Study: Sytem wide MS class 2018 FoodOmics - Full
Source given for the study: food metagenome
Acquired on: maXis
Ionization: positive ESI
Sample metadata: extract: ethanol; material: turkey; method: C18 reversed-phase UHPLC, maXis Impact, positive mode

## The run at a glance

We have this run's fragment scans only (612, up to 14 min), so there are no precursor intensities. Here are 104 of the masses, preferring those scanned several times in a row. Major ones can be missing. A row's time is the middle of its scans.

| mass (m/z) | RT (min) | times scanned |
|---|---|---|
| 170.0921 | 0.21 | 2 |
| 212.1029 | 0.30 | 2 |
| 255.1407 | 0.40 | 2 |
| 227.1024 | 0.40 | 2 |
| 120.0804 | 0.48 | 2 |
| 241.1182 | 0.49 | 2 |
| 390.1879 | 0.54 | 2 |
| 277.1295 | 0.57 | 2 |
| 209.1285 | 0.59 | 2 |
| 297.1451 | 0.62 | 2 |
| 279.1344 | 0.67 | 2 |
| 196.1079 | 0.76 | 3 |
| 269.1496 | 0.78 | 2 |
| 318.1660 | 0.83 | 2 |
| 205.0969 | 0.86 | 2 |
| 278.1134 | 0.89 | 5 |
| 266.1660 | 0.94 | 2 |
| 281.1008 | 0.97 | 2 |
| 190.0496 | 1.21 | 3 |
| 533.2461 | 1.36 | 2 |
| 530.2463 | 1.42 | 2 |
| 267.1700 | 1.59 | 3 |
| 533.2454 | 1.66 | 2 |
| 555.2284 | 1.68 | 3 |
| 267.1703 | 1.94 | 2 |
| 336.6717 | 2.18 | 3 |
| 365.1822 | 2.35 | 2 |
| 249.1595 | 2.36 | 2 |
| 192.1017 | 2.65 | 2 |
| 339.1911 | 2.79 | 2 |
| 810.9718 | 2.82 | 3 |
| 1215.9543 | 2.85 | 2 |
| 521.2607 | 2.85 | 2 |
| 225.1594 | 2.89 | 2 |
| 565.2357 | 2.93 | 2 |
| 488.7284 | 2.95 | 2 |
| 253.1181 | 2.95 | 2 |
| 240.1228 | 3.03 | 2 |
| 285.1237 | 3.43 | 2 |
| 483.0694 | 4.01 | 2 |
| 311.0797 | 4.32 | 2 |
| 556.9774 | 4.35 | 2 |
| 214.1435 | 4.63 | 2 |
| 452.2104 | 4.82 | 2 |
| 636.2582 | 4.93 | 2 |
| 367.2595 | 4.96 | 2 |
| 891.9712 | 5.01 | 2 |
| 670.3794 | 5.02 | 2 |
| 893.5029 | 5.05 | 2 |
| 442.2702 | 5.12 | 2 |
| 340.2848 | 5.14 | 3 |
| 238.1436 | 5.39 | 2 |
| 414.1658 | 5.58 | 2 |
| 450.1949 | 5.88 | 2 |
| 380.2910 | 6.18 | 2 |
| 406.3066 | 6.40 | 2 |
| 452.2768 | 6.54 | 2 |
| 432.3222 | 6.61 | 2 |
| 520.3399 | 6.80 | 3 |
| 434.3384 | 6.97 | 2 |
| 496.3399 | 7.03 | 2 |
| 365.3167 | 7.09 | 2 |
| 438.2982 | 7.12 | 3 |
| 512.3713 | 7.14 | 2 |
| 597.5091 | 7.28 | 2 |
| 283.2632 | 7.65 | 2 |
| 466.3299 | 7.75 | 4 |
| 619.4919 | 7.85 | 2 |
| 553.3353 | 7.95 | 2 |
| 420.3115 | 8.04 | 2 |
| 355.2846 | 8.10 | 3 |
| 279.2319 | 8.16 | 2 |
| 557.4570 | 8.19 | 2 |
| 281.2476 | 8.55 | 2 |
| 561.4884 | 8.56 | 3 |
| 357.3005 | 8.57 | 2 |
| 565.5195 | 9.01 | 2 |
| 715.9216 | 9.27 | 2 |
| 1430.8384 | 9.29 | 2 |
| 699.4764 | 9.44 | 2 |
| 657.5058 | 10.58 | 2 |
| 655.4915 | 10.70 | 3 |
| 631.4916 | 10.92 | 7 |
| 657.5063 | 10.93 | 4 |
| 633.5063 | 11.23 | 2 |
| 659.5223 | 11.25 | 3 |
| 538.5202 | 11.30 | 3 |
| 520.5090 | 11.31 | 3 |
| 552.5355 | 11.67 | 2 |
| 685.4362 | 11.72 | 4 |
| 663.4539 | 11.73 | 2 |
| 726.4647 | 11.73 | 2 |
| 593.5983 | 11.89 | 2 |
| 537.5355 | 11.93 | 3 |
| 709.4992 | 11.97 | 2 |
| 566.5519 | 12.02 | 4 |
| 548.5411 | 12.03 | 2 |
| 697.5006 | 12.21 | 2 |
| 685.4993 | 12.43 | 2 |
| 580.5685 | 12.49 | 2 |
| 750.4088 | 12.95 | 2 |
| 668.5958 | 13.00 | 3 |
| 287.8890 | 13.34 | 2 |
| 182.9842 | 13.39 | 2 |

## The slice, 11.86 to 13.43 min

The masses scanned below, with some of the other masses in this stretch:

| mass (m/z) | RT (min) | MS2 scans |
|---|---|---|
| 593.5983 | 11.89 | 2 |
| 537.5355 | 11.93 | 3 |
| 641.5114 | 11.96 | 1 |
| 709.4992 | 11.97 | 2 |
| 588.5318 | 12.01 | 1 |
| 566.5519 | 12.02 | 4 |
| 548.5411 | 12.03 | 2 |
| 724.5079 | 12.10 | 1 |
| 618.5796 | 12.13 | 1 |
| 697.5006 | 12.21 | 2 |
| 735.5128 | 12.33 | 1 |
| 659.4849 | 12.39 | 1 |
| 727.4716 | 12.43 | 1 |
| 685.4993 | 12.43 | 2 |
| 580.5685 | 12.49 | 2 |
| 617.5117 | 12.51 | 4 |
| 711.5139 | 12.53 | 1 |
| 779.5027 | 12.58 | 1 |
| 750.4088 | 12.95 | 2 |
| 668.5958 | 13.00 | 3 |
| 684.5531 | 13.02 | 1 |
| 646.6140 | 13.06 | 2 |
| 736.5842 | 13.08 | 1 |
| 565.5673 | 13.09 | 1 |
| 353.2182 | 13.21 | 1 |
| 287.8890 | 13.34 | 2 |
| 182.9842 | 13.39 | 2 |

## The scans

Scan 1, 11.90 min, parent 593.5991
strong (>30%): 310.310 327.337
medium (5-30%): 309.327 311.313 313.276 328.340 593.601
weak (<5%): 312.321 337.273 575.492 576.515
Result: [M+H]+ of C38H76N2O2; probably CCCCCCCCCCCCCCCCCC(=O)NCCNC(=O)CCCCCCCCCCCCCCCCC or a near isomer. Likely class: Fatty Acyls.
Peaks: 593.601: precursor; 327.337: C20H43N2O+; 310.310: C20H40NO+; 309.327: C20H41N2+

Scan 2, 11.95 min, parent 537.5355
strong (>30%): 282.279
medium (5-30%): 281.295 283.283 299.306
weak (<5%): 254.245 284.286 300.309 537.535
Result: [M+H]+ of C34H68N2O2; a weak lead is N-[2-(hexadecanoylamino)ethyl]hexadecanamide, CCCCCCCCCCCCCCCC(=O)NCCNC(=O)CCCCCCCCCCCCCCC or something close to it. Likely class: Fatty Acyls.
Peaks: 537.535: precursor; 299.306: C18H39N2O+; 282.279: C18H36NO+; 281.295: C18H37N2+

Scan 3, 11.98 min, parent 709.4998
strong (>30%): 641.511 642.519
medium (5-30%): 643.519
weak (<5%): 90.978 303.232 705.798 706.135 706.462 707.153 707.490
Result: Candidate ion formulas, none certain: C42H70NaO7+ 0.10.

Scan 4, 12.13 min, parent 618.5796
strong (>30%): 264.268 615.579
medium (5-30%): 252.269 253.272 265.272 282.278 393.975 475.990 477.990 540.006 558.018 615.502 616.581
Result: Cer 18:1;O2/22:2, C40H75NO3, [M+H]+; ceramide by its class-specific fragments. Double-bond positions are not determined.
Peaks: 282.278: C18H36NO+; 264.268: C18H34N+

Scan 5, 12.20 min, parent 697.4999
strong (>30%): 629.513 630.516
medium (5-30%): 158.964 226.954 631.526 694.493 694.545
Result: Reads as inorganic or metal-containing ion. A better scan would help confirm this.

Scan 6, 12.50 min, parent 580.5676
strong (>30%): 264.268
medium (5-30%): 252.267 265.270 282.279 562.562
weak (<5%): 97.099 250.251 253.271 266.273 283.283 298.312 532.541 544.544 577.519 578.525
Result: Cer 18:1;O2/19:0, C37H73NO3, [M+H]+; ceramide by its class-specific fragments. Double-bond positions are not determined.
Peaks: 282.279: C18H36NO+; 264.268: C18H34N+

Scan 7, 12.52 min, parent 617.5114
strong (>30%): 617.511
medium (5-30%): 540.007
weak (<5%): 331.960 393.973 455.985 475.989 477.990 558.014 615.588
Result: Reads as inorganic or metal-containing ion. A better scan would help confirm this.

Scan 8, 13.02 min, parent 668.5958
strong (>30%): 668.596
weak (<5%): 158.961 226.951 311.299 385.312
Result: The ion is C42H79NNaO3+. Another ion of the same compound would help confirm this.

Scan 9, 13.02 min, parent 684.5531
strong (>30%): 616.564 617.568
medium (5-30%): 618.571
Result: Reads as inorganic or metal-containing ion.

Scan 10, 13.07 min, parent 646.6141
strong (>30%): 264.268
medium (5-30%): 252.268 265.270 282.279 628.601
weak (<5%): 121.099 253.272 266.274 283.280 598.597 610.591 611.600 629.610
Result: Cer 18:1;O2/24:2, C42H79NO3, [M+H]+; ceramide by its class-specific fragments. Double-bond positions are not determined.
Peaks: 628.601: C42H78NO2+ loss of H2O; 282.279: C18H36NO+; 264.268: C18H34N+; 252.268: C17H34N+

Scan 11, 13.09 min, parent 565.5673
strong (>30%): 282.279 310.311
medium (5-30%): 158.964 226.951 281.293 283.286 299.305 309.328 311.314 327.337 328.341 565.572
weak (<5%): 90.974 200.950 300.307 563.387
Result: [M+H]+ of C36H72N2O2; probably N-[2-(hexadecanoylamino)ethyl]octadecanamide, CCCCCCCCCCCCCCCCCC(=O)NCCNC(=O)CCCCCCCCCCCCCCC or a near isomer. Likely class: Fatty Acyls.
Peaks: 327.337: C20H43N2O+; 310.311: C20H40NO+; 299.305: C18H39N2O+; 282.279: C18H36NO+

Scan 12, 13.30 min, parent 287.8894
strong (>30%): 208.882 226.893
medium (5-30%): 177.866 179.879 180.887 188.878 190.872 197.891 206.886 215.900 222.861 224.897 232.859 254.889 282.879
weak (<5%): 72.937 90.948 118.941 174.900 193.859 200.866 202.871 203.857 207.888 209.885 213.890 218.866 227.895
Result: Reads as inorganic or metal-containing ion.

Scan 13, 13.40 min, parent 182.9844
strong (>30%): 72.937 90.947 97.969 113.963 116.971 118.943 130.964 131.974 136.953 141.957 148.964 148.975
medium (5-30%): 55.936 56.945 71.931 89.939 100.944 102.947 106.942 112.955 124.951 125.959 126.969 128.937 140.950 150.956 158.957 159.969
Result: Reads as inorganic or metal-containing ion.

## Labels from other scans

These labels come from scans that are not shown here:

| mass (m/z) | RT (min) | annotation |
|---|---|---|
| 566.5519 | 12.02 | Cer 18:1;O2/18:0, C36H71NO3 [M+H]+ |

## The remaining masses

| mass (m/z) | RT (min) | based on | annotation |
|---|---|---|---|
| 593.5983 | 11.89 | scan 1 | likely CCCCCCCCCCCCCCCCCC(=O)NCCNC(=O)CCCCCCCCCCCCCCCCC or an isomer, C38H76N2O2 [M+H]+, usually a lab contaminant |
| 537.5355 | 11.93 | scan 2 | tentatively N-[2-(hexadecanoylamino)ethyl]hexadecanamide or an isomer, C34H68N2O2 [M+H]+, usually a lab contaminant |
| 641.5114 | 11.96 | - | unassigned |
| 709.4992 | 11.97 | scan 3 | unassigned |
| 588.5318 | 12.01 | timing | probably [M+Na]+ of the molecule that gives 566.5519 (Cer 18:1;O2/18:0) |
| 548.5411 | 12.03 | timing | probably [M+H-H2O]+ of the molecule that gives 566.5519 (Cer 18:1;O2/18:0) |
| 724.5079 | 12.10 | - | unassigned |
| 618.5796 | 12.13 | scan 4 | Cer 18:1;O2/22:2, C40H75NO3 [M+H]+ |
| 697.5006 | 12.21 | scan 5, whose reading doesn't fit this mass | unassigned |
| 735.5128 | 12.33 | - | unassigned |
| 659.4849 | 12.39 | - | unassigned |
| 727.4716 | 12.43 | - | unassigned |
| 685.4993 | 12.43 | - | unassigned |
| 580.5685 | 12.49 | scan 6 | Cer 18:1;O2/19:0, C37H73NO3 [M+H]+ |
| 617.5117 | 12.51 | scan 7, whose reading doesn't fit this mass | unassigned |
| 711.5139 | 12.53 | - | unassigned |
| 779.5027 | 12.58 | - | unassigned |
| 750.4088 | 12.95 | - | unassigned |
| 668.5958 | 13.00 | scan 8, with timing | probably [M+Na]+ of the molecule that gives 646.6140 (Cer 18:1;O2/24:2) |
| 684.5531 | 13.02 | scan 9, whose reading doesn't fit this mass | unassigned |
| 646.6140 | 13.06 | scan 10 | Cer 18:1;O2/24:2, C42H79NO3 [M+H]+ |
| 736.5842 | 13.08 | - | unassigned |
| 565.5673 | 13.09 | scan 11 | likely N-[2-(hexadecanoylamino)ethyl]octadecanamide or an isomer, C36H72N2O2 [M+H]+, usually a lab contaminant |
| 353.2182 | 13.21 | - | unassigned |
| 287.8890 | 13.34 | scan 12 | probably an inorganic or metal-containing ion |
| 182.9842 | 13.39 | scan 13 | probably an inorganic or metal-containing ion |

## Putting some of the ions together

- At 12.02 min, 3 masses probably come from one molecule, Cer 18:1;O2/18:0 (C36H71NO3): 566.5519 [M+H]+, 588.5318 [M+Na]+ and 548.5411 [M+H-H2O]+.
- At 13.06 min, 2 masses probably come from one molecule, Cer 18:1;O2/24:2 (C42H79NO3): 646.6140 [M+H]+ and 668.5958 [M+Na]+.